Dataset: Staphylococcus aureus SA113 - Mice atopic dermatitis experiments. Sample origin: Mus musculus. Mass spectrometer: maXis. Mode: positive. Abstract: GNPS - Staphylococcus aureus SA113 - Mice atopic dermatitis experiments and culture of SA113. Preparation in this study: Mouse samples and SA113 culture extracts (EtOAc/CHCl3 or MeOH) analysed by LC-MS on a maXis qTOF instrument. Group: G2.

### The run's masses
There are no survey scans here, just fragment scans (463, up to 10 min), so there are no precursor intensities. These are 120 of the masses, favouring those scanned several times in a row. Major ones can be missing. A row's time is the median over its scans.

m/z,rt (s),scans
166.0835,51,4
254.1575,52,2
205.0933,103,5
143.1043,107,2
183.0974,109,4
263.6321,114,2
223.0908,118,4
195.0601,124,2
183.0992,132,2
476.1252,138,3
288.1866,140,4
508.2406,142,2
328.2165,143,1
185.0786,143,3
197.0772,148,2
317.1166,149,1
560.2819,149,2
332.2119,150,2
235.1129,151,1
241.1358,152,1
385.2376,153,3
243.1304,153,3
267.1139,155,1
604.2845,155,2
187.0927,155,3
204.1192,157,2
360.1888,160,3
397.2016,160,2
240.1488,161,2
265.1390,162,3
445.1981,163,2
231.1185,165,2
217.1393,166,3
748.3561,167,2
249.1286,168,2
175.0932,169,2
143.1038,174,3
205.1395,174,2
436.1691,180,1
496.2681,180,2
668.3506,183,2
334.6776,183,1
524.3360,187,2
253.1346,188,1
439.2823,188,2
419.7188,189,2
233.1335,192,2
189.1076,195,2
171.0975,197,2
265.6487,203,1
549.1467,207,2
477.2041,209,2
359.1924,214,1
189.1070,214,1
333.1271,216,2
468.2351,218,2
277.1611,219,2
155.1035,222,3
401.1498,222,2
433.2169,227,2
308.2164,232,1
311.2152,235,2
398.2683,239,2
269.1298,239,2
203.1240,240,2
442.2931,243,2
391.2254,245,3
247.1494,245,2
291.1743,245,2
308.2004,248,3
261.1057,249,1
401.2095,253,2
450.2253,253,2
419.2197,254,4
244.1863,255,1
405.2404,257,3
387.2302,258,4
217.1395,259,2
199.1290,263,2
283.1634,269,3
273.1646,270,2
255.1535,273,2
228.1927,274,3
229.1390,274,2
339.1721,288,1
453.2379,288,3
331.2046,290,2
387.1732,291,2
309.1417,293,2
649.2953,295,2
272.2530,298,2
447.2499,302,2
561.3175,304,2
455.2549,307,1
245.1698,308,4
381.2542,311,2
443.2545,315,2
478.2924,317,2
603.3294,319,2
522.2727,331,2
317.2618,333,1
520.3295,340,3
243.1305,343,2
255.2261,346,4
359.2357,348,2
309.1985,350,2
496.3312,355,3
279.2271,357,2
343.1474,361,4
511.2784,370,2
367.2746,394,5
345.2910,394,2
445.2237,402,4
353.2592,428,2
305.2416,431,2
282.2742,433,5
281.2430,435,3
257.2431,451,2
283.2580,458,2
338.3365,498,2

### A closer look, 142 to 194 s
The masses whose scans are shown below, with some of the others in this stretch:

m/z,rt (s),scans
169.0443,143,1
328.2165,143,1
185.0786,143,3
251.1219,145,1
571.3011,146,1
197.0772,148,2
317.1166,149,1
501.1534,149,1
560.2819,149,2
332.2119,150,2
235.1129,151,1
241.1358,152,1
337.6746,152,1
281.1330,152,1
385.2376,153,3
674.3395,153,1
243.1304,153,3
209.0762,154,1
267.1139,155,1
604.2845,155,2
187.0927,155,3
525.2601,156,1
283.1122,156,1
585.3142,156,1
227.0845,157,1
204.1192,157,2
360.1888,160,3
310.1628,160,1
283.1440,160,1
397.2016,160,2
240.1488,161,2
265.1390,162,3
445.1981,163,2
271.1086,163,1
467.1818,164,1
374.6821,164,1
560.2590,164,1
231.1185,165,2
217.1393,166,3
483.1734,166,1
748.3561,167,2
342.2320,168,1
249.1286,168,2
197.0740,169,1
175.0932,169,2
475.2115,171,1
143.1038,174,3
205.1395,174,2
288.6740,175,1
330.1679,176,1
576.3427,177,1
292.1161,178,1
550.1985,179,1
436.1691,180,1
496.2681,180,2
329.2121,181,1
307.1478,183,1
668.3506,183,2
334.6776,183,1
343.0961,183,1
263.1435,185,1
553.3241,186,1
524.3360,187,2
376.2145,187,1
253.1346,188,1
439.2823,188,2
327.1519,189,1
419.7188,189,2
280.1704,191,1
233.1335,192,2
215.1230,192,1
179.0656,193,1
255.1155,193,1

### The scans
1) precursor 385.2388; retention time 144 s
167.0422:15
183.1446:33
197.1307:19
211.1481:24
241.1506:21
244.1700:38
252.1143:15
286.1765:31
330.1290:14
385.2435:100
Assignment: Best ion formula, uncertain: C18H33N4O5+. This spectrum alone may not be enough to confirm it.
Peak assignments: 197.1307 C10H17N2O2+; 211.1481 C16H19+; 241.1506 C7H21N4O5+; 244.1700 C16H22NO+; 286.1765 C13H24N3O4+ (C5H9NO lost); 385.2435 C18H33N4O5+ (precursor)

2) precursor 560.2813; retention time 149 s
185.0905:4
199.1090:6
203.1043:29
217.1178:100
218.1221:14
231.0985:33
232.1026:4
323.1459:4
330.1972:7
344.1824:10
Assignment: Likely formula C24H41N5O10 ([M+H]+, ion C24H42N5O10+). Class: Polypeptides.
Peak assignments: 199.1090 C9H15N2O3+; 203.1043 C8H15N2O4+; 217.1178 C9H17N2O4+; 231.0985 C9H15N2O5+; 323.1459 C12H23N2O8+; 330.1972 C10H28N5O7+; 344.1824 C15H26N3O6+
Candidates for C24H41N5O10 [M+H]+, with the chance of each: CCC(C)C(NC(=O)C(CCC(=O)O)NC(=O)C(N)C(C)O)C(=O)N1CCCC1C(=O)NC(C(=O)O)C(C)O (in silico) 10%; CC(C)CC(NC(=O)C(CCC(=O)O)NC(=O)C(N)C(C)O)C(=O)N1CCCC1C(=O)NC(C(=O)O)C(C)O (in silico) 5%; other 85%

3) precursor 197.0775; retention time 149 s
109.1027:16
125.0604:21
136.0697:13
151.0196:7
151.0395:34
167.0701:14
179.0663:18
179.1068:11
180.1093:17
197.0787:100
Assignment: Losses from the precursor: CH2O to 167.0701. Fragments with one fitting formula: 109.1027 C8H13+.

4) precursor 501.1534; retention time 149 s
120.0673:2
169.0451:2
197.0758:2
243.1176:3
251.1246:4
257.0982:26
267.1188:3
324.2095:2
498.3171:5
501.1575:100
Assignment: [M+Na]+ of C20H30O13; probably Kelampayoside A, COc1cc(OC2OC(COC3OCC(O)(CO)C3O)C(O)C(O)C2O)cc(OC)c1OC or a near isomer. Class: Organooxygen compounds. Another ion of the same compound would help confirm this.
Peak assignments: 243.1176 C19H15+; 251.1246 C12H20NaO4+; 267.1188 C12H20NaO5+; 501.1575 C20H30NaO13+ (precursor)

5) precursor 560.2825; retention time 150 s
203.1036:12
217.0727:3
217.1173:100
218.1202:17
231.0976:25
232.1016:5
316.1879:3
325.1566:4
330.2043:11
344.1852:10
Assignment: Best ion formula, uncertain: C24H42N5O10+. This scan alone may not settle the call.
Peak assignments: 203.1036 C8H15N2O4+; 231.0976 C9H15N2O5+; 344.1852 C15H26N3O6+
Candidates for C24H41N5O10 [M+H]+, with the chance of each: CCC(C)C(NC(=O)C(CCC(=O)O)NC(=O)C(N)C(C)O)C(=O)N1CCCC1C(=O)NC(C(=O)O)C(C)O (in silico) 8%; CC(C)CC(NC(=O)C(CCC(=O)O)NC(=O)C(N)C(C)O)C(=O)N1CCCC1C(=O)NC(C(=O)O)C(C)O (in silico) 5%; other 87%

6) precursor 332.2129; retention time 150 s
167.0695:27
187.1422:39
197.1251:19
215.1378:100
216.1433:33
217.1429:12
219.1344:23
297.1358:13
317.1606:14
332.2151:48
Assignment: Unknown.

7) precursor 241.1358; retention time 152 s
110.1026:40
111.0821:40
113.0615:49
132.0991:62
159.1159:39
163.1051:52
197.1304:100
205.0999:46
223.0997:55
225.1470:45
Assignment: Fragments with one fitting formula: 111.0821 C7H11O+.

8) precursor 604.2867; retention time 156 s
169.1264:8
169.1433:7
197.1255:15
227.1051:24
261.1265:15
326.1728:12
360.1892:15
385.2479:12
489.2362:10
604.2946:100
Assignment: Best ion formula, uncertain: C29H42N5O9+. This scan alone may not settle the call.
Peak assignments: 197.1255 C5H17N4O4+; 489.2362 C24H33N4O7+; 604.2946 C29H42N5O9+ (precursor)
Candidates for C29H41N5O9 [M+H]+, with the chance of each: beta-casochemotide-1, CC(C)C(NC(=O)C1CCCN1C(=O)C(N)Cc1ccc(O)cc1)C(=O)NC(CCC(=O)O)C(=O)N1CCCC1C(=O)O 32%; other 68%

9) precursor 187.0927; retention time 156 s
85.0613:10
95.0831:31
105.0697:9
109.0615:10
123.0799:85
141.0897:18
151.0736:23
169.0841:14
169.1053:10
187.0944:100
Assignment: Losses from the precursor: H2O to 169.0841, 2 H2O to 151.0736, CH2O2 to 141.0897. Ranked ion formulas (unconfirmed): C7H16NaO4+, score 0.17.

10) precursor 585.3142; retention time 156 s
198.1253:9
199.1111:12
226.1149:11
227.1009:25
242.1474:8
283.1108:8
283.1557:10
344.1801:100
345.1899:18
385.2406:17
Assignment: Likely formula C26H44N6O9 ([M+H]+, ion C26H45N6O9+). This scan alone may not settle the call.
Peak assignments: 198.1253 C9H16N3O2+; 199.1111 C14H15O+; 226.1149 C5H16N5O5+; 242.1474 C6H20N5O5+

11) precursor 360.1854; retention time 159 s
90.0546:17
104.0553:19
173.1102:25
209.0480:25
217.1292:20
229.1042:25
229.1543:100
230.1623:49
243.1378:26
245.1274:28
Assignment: Fragments with one fitting formula: 90.0546 C3H8NO2+.

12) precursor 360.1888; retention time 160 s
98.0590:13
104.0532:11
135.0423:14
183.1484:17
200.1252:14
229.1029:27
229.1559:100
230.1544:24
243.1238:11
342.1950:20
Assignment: Best ion formula, uncertain: C16H30N3O4S+. This scan alone may not settle the call.
Peak assignments: 98.0590 C5H8NO+; 104.0532 C4H10NS+; 183.1484 C10H19N2O+; 229.1559 C11H21N2O3+; 230.1544 C15H20NO+
Candidates for C16H29N3O4S [M+H]+, with the chance of each: Met-Pro-Ile, CCC(C)C(NC(=O)C1CCCN1C(=O)C(N)CCSC)C(=O)O 12%; Met-Pro-Leu, CSCCC(N)C(=O)N1CCCC1C(=O)NC(CC(C)C)C(=O)O 9%; other 79%

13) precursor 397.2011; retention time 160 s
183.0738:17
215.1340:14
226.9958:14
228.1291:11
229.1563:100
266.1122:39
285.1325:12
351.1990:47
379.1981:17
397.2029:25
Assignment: Best ion formula, uncertain: C18H29N4O6+. This scan alone may not settle the call.
Peak assignments: 229.1563 C11H21N2O3+; 266.1122 C12H16N3O4+; 379.1981 C18H27N4O5+ (H2O lost)
Candidates for C18H28N4O6 [M+H]+, with the chance of each: CCC(C)C(NC(=O)C1CCCN1C(=O)CNC(=O)C1CCC(=O)N1)C(=O)O (in silico) 12%; CC(C)CC(NC(=O)C1CCCN1C(=O)CNC(=O)C1CCC(=O)N1)C(=O)O (in silico) 3%; other 85%

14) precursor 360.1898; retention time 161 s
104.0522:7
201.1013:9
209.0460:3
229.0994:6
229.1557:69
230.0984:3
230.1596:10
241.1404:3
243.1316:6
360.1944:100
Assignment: Best ion formula, uncertain: C16H30N3O4S+. This scan alone may not settle the call.
Peak assignments: 104.0522 C4H10NS+; 229.0994 C10H17N2O2S+; 229.1557 C11H21N2O3+; 360.1944 C16H30N3O4S+ (precursor)
Candidates for C16H29N3O4S [M+H]+, with the chance of each: Met-Pro-Ile, CCC(C)C(NC(=O)C1CCCN1C(=O)C(N)CCSC)C(=O)O 12%; Met-Pro-Leu, CSCCC(N)C(=O)N1CCCC1C(=O)NC(CC(C)C)C(=O)O 9%; other 79%

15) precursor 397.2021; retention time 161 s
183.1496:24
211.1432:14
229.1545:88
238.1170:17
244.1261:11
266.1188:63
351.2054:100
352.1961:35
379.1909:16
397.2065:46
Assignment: Likely formula C18H28N4O6 ([M+H]+, ion C18H29N4O6+). This scan alone may not settle the call.
Peak assignments: 183.1496 C10H19N2O+; 211.1432 C11H19N2O2+; 229.1545 C11H21N2O3+; 266.1188 C17H16NO2+; 351.2054 C17H27N4O4+ (CH2O2 lost); 397.2065 C18H29N4O6+ (precursor)
Candidates for C18H28N4O6 [M+H]+, with the chance of each: CCC(C)C(NC(=O)C1CCCN1C(=O)CNC(=O)C1CCC(=O)N1)C(=O)O (in silico) 13%; CC(C)CC(NC(=O)C1CCCN1C(=O)CNC(=O)C1CCC(=O)N1)C(=O)O (in silico) 3%; other 84%

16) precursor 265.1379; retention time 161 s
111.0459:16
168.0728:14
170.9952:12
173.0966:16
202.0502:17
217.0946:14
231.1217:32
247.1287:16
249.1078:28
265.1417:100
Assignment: Losses from the precursor: H2O to 247.1287.

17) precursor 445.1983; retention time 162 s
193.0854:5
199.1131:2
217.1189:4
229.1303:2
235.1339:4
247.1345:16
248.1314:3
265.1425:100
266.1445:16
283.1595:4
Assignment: Tentatively dihydrophaseic acid 4-O-glucoside, CC(C=CC1(O)C2(C)COC1(C)CC(OC1OC(CO)C(O)C(O)C1O)C2)=CC(=O)O or a related isomer (C21H32O10, [M+H]+). Class: Prenol lipids.
Peak assignments: 193.0854 C11H13O3+; 235.1339 C14H19O3+; 247.1345 C15H19O3+; 265.1425 C15H21O4+

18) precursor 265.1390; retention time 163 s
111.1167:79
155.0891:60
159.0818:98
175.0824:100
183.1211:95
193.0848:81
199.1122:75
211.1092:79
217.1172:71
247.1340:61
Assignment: Losses from the precursor: 3 H2O to 211.1092. Fragments with one fitting formula: 111.1167 C8H15+.

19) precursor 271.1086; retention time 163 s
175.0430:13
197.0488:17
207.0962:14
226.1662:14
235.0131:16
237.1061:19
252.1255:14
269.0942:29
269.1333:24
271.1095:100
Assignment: Losses from the precursor: CH2O2 + H2O to 207.0962.

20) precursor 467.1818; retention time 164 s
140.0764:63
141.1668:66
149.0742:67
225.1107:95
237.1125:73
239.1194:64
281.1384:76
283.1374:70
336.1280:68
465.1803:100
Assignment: Elutes with scan 17, and the two masses fit one molecule, C21H32O10, as [M+H]+ there and [M+Na]+ here. That would make the ion C21H32NaO10+.
Peak assignments: 283.1374 C11H23O8+

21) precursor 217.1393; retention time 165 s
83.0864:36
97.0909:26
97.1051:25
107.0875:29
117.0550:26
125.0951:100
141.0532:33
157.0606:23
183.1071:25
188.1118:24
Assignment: Fragments with one fitting formula: 83.0864 C6H11+.

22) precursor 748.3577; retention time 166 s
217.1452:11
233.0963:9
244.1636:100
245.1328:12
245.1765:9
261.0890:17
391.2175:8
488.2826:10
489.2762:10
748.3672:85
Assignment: Tentatively CSCCC(NC(=O)C(N)CCC(=O)O)C(=O)N1CCCC1C(=O)NC(Cc1ccccc1)C(=O)N1CCCC1C(=O)NC(CCCCN)C(=O)O or a related isomer (C35H53N7O9S, [M+H]+). Class: Polypeptides. This scan alone may not settle the call.

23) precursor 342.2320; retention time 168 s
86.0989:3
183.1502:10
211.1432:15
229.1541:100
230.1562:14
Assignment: Likely formula C17H31N3O4 ([M+H]+, ion C17H32N3O4+).
Peak assignments: 183.1502 C10H19N2O+; 211.1432 C11H19N2O2+; 229.1541 C11H21N2O3+
Candidates for C17H31N3O4 [M+H]+, with the chance of each: diprotin A, CCC(C)C(N)C(=O)N1CCCC1C(=O)NC(C(=O)O)C(C)CC 19%; Leu-Pro-Ile, CCC(C)C(NC(=O)C1CCCN1C(=O)C(N)CC(C)C)C(=O)O 5%; Ile-Pro-Leu, CCC(C)C(N)C(=O)N1CCCC1C(=O)NC(CC(C)C)C(=O)O 4%; other 72%

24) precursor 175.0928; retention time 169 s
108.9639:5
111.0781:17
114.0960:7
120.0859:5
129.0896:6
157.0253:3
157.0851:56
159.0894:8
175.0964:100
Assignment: Losses from the precursor: H2O to 157.0851, CH2O2 to 129.0896, CH2O2 + H2O to 111.0781.

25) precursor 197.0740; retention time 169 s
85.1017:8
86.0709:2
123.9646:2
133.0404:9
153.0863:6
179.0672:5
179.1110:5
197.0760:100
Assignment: Losses from the precursor: CO2 to 153.0863. Fragments with one fitting formula: 85.1017 C6H13+. Ranked ion formulas (unconfirmed): C7H18O2PS+, score 0.15.

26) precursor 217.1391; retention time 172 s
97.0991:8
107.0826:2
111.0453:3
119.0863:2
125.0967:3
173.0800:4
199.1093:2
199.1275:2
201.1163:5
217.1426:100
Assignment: No confident match or formula.

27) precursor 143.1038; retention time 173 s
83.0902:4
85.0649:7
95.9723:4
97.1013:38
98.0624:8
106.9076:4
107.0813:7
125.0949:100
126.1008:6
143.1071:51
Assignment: Losses from the precursor: H2O to 125.0949.

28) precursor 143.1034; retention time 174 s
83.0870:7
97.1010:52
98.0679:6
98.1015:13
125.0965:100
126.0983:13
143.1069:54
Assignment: Unknown.

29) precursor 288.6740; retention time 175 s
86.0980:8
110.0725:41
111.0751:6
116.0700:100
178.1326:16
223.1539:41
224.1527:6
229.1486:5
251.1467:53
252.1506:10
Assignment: Fragments with one fitting formula: 86.0980 C5H12N+.

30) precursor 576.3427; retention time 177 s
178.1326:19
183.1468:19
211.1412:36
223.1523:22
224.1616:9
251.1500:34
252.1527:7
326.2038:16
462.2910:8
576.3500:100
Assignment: Likely formula C28H45N7O6 ([M+H]+, ion C28H46N7O6+). Class: Polypeptides. This scan alone may not settle the call.
Peak assignments: 178.1326 C10H16N3+; 211.1412 C6H19N4O4+; 326.2038 C11H28N5O6+; 462.2910 C27H36N5O2+; 576.3500 C28H46N7O6+ (precursor)
Candidates for C28H45N7O6 [M+H]+, with the chance of each: CC(C)CC(NC(=O)C1CCCN1C(=O)C(CC(C)C)NC(=O)C(N)Cc1cnc[nH]1)C(=O)N1CCCC1C(=O)O 11%; CCC(C)C(NC(=O)C1CCCN1C(=O)C(NC(=O)C(N)Cc1cnc[nH]1)C(C)CC)C(=O)N1CCCC1C(=O)O (in silico) 3%; CCC(C)C(NC(=O)C(N)Cc1cnc[nH]1)C(=O)N1CCCC1C(=O)NC(CC(C)C)C(=O)N1CCCC1C(=O)O (in silico) 3%; other 83%

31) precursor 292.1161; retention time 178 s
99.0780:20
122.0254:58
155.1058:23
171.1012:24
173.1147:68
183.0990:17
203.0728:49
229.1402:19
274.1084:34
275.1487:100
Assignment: Losses from the precursor: H2O to 274.1084.

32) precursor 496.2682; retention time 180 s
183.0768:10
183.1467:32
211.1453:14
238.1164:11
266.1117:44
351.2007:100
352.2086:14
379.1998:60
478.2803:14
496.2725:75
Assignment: Likely formula C23H37N5O7 ([M+H]+, ion C23H38N5O7+). Class: Polypeptides. This scan alone may not settle the call.
Peak assignments: 183.0768 C8H11N2O3+; 211.1453 C11H19N2O2+; 238.1164 C6H16N5O5+; 352.2086 C14H30N3O7+; 379.1998 C18H27N4O5+; 496.2725 C23H38N5O7+ (precursor)
Candidates for C23H37N5O7 [M+H]+, with the chance of each: CCC(C)C(NC(=O)C1CCCN1C(=O)CNC(=O)C1CCC(=O)N1)C(=O)NC(C(=O)O)C(C)C (in silico) 12%; CC(C)CC(NC(=O)C1CCCN1C(=O)CNC(=O)C1CCC(=O)N1)C(=O)NC(C(=O)O)C(C)C (in silico) 3%; other 85%

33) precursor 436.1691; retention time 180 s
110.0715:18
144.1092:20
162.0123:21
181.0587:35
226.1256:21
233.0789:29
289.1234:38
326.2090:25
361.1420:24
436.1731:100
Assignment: Losses from the precursor: C2H5NO2 to 361.1420.

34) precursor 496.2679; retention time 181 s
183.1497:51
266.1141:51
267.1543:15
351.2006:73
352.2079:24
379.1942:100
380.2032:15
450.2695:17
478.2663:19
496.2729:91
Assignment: Likely formula C23H37N5O7 ([M+H]+, ion C23H38N5O7+). This scan alone may not settle the call.
Peak assignments: 183.1497 C10H19N2O+; 266.1141 C12H16N3O4+; 267.1543 C10H23N2O6+; 352.2079 C14H30N3O7+; 450.2695 C22H36N5O5+ (CH2O2 lost); 478.2663 C23H36N5O6+ (H2O lost); 496.2729 C23H38N5O7+ (precursor)
Candidates for C23H37N5O7 [M+H]+, with the chance of each: CCC(C)C(NC(=O)C1CCCN1C(=O)CNC(=O)C1CCC(=O)N1)C(=O)NC(C(=O)O)C(C)C (in silico) 11%; CC(C)CC(NC(=O)C1CCCN1C(=O)CNC(=O)C1CCC(=O)N1)C(=O)NC(C(=O)O)C(C)C (in silico) 3%; other 86%

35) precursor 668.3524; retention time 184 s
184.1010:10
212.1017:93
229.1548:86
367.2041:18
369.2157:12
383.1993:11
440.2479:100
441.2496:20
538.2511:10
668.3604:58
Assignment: Likely formula C30H49N7O10 ([M+H]+, ion C30H50N7O10+). Class: Peptidomimetics. This scan alone may not settle the call.
Peak assignments: 229.1548 C11H21N2O3+; 668.3604 C30H50N7O10+ (precursor)

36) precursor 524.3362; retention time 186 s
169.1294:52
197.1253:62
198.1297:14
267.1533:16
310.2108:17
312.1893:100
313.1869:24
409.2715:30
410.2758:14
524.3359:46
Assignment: Likely formula C26H45N5O6 ([M+H]+, ion C26H46N5O6+). This scan alone may not settle the call.
Peak assignments: 197.1253 C5H17N4O4+; 267.1533 C10H23N2O6+; 313.1869 C14H25N4O4+; 409.2715 C22H37N2O5+
Candidates for C26H45N5O6 [M+H]+, with the chance of each: CC(C)CC(NC(=O)C(N)C(C)C)C(=O)N1CCCC1C(=O)NC(C(=O)N1CCCC1C(=O)O)C(C)C 32%; CCC(C)C(NC(=O)C(N)C(C)C)C(=O)N1CCCC1C(=O)NC(C(=O)N1CCCC1C(=O)O)C(C)C (in silico) 3%; other 65%

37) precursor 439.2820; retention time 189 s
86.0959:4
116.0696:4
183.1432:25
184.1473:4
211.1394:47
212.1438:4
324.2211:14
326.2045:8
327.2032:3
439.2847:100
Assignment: Fragments with one fitting formula: 116.0696 C5H10NO2+, 86.0959 C5H12N+.

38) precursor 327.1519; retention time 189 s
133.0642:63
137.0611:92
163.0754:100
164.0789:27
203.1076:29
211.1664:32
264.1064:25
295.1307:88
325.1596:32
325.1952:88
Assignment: Losses from the precursor: CH4O to 295.1307.

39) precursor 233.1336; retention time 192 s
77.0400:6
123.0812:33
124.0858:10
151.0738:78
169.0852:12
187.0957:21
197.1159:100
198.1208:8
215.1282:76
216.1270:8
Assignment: Likely formula C11H20O5 ([M+H]+, ion C11H21O5+).
Peak assignments: 77.0400 C6H5+; 123.0812 C8H11O+; 169.0852 C9H13O3+; 187.0957 C9H15O4+ (C2H6O lost); 197.1159 C11H17O3+ (2 H2O lost); 215.1282 C11H19O4+ (H2O lost)

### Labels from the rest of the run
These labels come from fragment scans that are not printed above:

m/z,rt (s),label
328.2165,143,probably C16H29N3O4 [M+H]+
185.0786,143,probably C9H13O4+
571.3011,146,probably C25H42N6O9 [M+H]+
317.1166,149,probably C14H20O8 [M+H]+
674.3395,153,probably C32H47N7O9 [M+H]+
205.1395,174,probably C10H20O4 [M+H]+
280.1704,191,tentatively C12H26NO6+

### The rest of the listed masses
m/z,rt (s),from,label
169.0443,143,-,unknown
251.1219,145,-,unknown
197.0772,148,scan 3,unknown
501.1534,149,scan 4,"likely Kelampayoside A or an isomer, C20H30O13 [M+Na]+"
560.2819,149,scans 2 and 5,probably C24H41N5O10 [M+H]+
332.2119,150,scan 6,unknown
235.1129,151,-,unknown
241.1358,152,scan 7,unknown
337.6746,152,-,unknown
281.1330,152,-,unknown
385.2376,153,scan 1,tentatively C18H33N4O5+
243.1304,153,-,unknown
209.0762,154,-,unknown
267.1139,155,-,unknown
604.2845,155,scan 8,tentatively C29H42N5O9+
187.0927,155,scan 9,unknown
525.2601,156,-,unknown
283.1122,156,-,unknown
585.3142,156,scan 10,probably C26H44N6O9 [M+H]+
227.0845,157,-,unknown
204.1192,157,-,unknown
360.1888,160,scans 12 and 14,tentatively C16H30N3O4S+
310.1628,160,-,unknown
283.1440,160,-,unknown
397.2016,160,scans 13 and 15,probably C18H28N4O6 [M+H]+
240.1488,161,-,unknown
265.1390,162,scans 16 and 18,unknown
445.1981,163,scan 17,"tentatively dihydrophaseic acid 4-O-glucoside or an isomer, C21H32O10 [M+H]+"
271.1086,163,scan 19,unknown
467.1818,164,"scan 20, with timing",probably [M+Na]+ of the molecule that gives 445.1981 (tentatively dihydrophaseic acid 4-O-glucoside or an isomer)
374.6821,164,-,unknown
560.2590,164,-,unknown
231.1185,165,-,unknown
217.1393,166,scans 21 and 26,unknown
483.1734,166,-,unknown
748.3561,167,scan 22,"tentatively CSCCC(NC(=O)C(N)CCC(=O)O)C(=O)N1CCCC1C(=O)NC(Cc1ccccc1)C(=O)N1CCCC1C(=O)NC(CCCCN)C(=O)O or an isomer, C35H53N7O9S [M+H]+"
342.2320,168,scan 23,probably C17H31N3O4 [M+H]+
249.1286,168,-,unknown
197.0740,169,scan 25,unknown
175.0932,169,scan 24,unknown
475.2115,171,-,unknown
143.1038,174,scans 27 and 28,unknown
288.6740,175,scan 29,unknown
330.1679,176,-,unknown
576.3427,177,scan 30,probably C28H45N7O6 [M+H]+
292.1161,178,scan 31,unknown
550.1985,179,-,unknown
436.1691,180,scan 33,unknown
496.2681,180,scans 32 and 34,probably C23H37N5O7 [M+H]+
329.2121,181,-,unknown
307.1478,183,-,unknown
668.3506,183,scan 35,probably C30H49N7O10 [M+H]+
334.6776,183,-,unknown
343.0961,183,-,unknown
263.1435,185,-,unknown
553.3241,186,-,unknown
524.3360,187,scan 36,probably C26H45N5O6 [M+H]+
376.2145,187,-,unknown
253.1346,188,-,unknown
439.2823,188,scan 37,unknown
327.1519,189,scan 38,unknown
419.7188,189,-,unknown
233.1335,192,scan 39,probably C11H20O5 [M+H]+
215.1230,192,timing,probably [M+H-H2O]+ of the molecule that gives 233.1335 (C11H20O5)
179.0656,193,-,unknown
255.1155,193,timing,probably [M+Na]+ of the molecule that gives 233.1335 (C11H20O5)

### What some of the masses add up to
- At 163 s, 2 masses probably come from one molecule, tentatively dihydrophaseic acid 4-O-glucoside or an isomer (C21H32O10): 445.1981 [M+H]+ and 467.1818 [M+Na]+.
- At 192 s, 3 masses probably come from one molecule, C11H20O5: 233.1335 [M+H]+, 255.1155 [M+Na]+ and 215.1230 [M+H-H2O]+.